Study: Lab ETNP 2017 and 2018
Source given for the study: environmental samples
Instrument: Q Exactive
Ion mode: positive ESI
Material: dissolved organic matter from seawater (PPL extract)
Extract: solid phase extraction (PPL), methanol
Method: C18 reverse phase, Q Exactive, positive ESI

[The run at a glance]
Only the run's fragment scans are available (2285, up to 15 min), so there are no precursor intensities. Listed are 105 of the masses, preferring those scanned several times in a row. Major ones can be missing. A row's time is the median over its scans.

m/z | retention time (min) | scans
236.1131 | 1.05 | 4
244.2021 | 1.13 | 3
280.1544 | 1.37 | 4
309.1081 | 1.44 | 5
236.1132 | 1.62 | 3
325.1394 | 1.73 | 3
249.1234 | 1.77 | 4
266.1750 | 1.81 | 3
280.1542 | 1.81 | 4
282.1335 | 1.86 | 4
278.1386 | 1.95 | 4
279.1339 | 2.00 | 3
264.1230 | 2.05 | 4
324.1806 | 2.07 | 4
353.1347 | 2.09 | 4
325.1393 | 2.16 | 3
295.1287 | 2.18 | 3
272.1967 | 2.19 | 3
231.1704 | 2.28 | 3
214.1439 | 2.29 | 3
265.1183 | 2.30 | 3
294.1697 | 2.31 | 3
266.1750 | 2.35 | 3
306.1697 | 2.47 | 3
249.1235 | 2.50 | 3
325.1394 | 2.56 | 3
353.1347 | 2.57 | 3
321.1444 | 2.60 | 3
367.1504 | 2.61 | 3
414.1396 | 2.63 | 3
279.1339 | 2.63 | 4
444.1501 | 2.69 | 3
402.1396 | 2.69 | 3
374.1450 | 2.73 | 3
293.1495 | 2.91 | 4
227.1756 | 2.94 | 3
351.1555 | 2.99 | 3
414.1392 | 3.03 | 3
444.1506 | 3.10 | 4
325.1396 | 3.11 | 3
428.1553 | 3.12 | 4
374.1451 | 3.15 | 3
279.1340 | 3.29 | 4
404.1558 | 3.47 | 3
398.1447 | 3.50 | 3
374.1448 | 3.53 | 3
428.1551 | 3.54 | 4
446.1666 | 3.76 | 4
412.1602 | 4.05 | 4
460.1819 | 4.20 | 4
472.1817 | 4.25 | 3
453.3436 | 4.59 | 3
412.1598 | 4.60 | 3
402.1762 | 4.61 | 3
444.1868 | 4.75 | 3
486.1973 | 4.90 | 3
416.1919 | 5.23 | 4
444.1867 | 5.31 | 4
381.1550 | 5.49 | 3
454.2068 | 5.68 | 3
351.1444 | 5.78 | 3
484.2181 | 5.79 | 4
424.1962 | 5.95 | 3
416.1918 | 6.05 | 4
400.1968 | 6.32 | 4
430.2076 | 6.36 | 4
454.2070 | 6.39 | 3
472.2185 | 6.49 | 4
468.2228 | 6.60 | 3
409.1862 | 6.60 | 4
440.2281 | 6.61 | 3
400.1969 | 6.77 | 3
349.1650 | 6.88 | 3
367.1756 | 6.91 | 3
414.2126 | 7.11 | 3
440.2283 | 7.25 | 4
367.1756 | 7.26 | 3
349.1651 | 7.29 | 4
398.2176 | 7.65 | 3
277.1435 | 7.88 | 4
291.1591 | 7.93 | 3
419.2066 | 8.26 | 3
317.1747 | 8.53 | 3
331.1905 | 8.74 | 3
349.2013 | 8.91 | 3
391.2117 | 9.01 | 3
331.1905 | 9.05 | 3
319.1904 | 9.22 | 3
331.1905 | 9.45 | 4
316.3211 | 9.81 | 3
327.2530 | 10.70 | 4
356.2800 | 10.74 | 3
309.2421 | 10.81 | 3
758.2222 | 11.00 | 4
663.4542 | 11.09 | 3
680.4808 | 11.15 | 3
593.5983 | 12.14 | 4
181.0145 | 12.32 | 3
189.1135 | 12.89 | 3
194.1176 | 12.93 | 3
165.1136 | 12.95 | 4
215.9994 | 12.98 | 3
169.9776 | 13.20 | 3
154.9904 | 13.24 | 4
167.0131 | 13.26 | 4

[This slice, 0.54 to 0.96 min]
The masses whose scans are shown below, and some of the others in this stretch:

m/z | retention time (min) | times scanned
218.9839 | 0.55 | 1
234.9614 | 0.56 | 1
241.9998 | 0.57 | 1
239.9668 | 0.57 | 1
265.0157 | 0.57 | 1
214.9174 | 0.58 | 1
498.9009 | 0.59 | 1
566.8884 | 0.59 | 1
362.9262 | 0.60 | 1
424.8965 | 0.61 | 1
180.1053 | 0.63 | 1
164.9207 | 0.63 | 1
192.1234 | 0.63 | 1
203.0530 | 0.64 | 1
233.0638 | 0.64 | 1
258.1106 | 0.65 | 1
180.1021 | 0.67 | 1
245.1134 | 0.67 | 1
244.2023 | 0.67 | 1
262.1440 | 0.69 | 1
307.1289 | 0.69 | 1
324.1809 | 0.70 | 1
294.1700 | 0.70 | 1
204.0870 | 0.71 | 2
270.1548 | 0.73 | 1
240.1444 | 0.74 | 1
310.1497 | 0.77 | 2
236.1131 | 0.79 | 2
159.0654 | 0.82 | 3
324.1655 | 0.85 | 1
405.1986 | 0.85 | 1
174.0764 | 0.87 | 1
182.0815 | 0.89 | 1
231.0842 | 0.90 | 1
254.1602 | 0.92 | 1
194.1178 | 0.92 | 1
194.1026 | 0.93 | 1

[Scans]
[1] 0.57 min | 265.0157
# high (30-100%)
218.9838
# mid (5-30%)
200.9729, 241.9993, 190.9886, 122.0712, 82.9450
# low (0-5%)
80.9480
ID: Likely metal adduct ion. Estimated probability 0.66.

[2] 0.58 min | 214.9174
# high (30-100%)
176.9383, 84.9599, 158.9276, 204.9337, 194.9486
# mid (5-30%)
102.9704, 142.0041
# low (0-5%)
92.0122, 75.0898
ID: Likely inorganic or metal-containing ion. Estimated probability 0.80.

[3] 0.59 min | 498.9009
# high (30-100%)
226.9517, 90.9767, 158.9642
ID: Likely salt cluster ion. Estimated probability 0.96.

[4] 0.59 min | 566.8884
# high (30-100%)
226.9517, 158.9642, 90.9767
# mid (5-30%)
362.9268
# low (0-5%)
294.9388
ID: Likely salt cluster ion. Estimated probability 0.80.

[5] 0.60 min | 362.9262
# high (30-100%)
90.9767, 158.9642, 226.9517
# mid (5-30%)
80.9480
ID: Likely salt cluster ion. Estimated probability 0.94.

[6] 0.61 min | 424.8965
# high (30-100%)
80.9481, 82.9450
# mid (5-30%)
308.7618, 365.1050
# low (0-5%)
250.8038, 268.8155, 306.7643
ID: Likely inorganic or metal-containing ion. Estimated probability 0.80.

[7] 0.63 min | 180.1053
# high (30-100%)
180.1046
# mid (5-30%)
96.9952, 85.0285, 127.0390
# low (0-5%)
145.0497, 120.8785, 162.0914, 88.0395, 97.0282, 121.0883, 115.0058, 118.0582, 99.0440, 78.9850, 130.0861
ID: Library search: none. No formula scored well.

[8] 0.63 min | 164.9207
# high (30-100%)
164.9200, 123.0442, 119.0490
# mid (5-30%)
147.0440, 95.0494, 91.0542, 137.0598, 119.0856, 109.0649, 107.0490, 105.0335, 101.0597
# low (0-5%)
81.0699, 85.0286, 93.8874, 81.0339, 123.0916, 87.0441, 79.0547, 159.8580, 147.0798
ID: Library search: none. No formula scored well.

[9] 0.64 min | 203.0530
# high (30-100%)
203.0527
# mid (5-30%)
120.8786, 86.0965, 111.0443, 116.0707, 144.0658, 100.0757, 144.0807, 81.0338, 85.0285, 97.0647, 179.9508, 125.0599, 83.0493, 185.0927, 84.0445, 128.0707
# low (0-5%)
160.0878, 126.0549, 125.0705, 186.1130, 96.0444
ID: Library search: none. No formula scored well. By mass alone: 126.0549 C6H8NO2+, 97.0647 C6H9O+, 96.0444 C5H6NO+, 84.0445 C4H6NO+. Commonly read as 84.0445 (glutamate or glutamine fragment), though other structures fit.

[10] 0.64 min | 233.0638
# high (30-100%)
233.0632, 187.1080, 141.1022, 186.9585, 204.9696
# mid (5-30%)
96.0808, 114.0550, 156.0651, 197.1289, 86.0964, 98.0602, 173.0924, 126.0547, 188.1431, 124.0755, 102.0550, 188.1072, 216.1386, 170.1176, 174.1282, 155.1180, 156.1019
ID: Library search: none. No formula scored well. By mass alone: 126.0547 C6H8NO2+, 114.0550 C5H8NO2+, 102.0550 C4H8NO2+, 98.0602 C5H8NO+.

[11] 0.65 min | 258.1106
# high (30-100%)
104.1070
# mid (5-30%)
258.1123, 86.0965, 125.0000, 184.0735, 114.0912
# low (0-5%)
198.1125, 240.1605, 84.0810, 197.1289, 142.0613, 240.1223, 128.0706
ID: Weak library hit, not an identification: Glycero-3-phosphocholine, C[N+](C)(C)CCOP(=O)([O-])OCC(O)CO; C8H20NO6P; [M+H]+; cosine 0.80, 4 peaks. Candidate ion formulas, none certain: C8H21NO6P+, score 0.20. By mass alone: 114.0912 C6H12NO+, 104.1070 C5H14NO+, 86.0965 C5H12N+. Commonly read as 104.1070 (choline), though other structures fit.

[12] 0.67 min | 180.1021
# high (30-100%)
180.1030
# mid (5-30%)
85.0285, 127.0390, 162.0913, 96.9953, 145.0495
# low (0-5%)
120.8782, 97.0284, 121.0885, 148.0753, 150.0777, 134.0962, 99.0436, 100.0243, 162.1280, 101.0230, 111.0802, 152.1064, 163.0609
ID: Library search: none. No formula scored well. Neutral losses: H2O to 162.0913, CH4O to 148.0753, CH2O2 to 134.0962. By mass alone: 134.0962 C9H12N+, 97.0284 C5H5O2+, 85.0285 C4H5O2+.

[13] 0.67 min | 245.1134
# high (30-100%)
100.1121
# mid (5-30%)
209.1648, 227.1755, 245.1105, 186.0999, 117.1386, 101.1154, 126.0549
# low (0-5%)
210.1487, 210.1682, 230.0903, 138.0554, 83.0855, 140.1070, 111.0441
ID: [M+H]+ of C10H16N2O5, probably Palythine, COC1=C(NCC(=O)O)CC(O)(CO)CC1=N. Estimated probability 0.71.
Annotated peaks:
  245.1105: C10H17N2O5+ precursor
  126.0549: C6H8NO2+
  100.1121: C6H14N+
Possible structures for C10H16N2O5 [M+H]+ (probability):
  Palythine, COC1=C(NCC(=O)O)CC(O)(CO)CC1=N (0.71)
  something else (0.29)

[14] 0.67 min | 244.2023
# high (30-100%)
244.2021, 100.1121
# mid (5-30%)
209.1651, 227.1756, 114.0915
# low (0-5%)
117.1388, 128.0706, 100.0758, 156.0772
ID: Tentatively N'-(6-aminohexyl)hexanediamide, NCCCCCCNC(=O)CCCCC(N)=O (C12H25N3O2, [M+H]+). Estimated probability 0.52.
Annotated peaks:
  244.2021: C12H26N3O2+ precursor
  227.1756: C12H23N2O2+
  209.1651: C12H21N2O+
  128.0706: C6H10NO2+
  117.1388: C6H17N2+
  114.0915: C6H12NO+
  100.1121: C6H14N+
Possible structures for C12H25N3O2 [M+H]+ (probability):
  N'-(6-aminohexyl)hexanediamide, NCCCCCCNC(=O)CCCCC(N)=O (0.52)
  something else (0.48)

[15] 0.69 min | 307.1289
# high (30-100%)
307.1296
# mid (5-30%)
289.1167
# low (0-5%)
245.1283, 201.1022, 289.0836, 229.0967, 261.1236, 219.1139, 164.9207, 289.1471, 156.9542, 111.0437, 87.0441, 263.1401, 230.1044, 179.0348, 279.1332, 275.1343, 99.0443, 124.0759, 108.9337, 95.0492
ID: Composition C15H19N2O5+; not identified further.

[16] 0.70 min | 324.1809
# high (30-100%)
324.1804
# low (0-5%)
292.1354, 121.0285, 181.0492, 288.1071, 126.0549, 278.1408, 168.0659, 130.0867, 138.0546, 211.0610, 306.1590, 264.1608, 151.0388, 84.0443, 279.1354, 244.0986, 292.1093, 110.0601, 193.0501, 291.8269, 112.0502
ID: Best ion formula, uncertain: C17H26NO5+. Estimated probability 0.59.
Annotated peaks:
  324.1804: C17H26NO5+ precursor
  211.0610: C10H11O5+
  193.0501: C10H9O4+
  181.0492: C9H9O4+
  168.0659: C8H10NO3+
  151.0388: C8H7O3+
  138.0546: C7H8NO2+
  130.0867: C6H12NO2+
  126.0549: C6H8NO2+
  121.0285: C7H5O2+
  110.0601: C6H8NO+
  84.0443: C4H6NO+

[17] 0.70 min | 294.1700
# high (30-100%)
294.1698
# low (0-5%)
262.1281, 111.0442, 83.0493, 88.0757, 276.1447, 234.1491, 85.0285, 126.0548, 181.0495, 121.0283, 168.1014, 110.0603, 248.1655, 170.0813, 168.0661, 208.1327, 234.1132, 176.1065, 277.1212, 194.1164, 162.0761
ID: Best ion formula, uncertain: C16H24NO4+. Estimated probability 0.80.
Annotated peaks:
  294.1698: C16H24NO4+ precursor
  248.1655: C15H22NO2+
  234.1491: C14H20NO2+
  234.1132: C13H16NO3+
  208.1327: C12H18NO2+
  181.0495: C9H9O4+
  176.1065: C11H14NO+
  170.0813: C8H12NO3+
  168.1014: C9H14NO2+
  168.0661: C8H10NO3+
  162.0761: C6H12NO4+
  126.0548: C6H8NO2+
  121.0283: C7H5O2+
  111.0442: C6H7O2+
  110.0603: C6H8NO+
  88.0757: C4H10NO+
  85.0285: C4H5O2+
  83.0493: C5H7O+

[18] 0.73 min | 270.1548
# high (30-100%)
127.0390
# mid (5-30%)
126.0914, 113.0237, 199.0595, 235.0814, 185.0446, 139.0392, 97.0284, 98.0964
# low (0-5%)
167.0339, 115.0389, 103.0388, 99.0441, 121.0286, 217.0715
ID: Best ion formula, uncertain: C10H24NO7+. This ion alone may not settle the call. Estimated probability 0.59.
Annotated peaks:
  139.0392: C7H7O3+
  127.0390: C6H7O3+
  126.0914: C7H12NO+
  115.0389: C5H7O3+
  113.0237: C5H5O3+
  103.0388: C4H7O3+
  98.0964: C6H12N+
  97.0284: C5H5O2+

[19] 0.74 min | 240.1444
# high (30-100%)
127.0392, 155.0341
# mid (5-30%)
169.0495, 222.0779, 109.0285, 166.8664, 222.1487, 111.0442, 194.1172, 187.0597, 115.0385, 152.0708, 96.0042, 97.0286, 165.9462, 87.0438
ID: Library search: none. No formula scored well.

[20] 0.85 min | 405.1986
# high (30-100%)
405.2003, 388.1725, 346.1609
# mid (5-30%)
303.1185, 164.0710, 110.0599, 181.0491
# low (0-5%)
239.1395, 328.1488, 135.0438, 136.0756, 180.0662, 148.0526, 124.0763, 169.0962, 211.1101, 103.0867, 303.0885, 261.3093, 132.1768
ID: Best ion formula, uncertain: C16H29N4O8+. Estimated probability 0.80.
Annotated peaks:
  405.2003: C16H29N4O8+ precursor
  388.1725: C16H26N3O8+
  346.1609: C14H24N3O7+
  303.1185: C12H19N2O7+
  239.1395: C12H19N2O3+
  181.0491: C9H9O4+
  180.0662: C9H10NO3+
  164.0710: C9H10NO2+
  136.0756: C8H10NO+
  135.0438: C8H7O2+
  124.0763: C7H10NO+
  110.0599: C6H8NO+
  103.0867: C4H11N2O+

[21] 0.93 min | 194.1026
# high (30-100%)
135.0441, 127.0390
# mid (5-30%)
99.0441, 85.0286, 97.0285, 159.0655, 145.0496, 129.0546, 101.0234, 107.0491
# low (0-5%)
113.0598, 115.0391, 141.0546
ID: Best ion formula, uncertain: C7H16NO5+.

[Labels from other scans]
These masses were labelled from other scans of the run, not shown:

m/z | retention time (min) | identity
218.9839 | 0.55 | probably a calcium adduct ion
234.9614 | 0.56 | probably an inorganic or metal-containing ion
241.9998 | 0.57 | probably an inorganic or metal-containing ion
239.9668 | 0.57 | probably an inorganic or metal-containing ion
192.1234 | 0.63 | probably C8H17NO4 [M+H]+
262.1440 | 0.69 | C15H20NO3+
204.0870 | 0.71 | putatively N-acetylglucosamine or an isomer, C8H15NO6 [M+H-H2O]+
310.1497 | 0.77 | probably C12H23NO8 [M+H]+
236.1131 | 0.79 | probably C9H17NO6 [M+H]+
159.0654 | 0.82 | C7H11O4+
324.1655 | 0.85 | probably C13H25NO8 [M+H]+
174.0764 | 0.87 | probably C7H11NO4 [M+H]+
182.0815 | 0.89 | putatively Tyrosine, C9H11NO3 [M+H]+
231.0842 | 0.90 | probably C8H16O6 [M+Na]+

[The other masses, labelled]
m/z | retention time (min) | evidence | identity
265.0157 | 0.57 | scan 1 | probably a metal adduct ion
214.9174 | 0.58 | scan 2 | probably an inorganic or metal-containing ion
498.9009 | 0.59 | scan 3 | probably a salt cluster ion
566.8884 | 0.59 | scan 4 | probably a salt cluster ion
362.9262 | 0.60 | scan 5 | probably a salt cluster ion
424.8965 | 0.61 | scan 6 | probably an inorganic or metal-containing ion
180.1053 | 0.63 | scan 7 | unknown
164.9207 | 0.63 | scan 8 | unknown
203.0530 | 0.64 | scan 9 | unknown
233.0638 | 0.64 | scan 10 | unknown
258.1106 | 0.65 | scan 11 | unknown
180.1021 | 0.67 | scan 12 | unknown
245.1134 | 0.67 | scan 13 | likely Palythine, C10H16N2O5 [M+H]+
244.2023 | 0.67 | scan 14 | tentatively N'-(6-aminohexyl)hexanediamide, C12H25N3O2 [M+H]+, usually a lab contaminant
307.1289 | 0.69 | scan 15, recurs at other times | probably C15H19N2O5+ (perhaps background, or a peak's tail)
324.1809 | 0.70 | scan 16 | tentatively C17H26NO5+
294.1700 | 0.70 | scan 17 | tentatively C16H24NO4+
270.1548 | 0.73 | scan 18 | tentatively C10H24NO7+
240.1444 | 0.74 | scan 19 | unknown
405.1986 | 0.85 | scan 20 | tentatively C16H29N4O8+
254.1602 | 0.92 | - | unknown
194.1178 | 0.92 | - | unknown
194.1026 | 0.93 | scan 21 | tentatively C7H16NO5+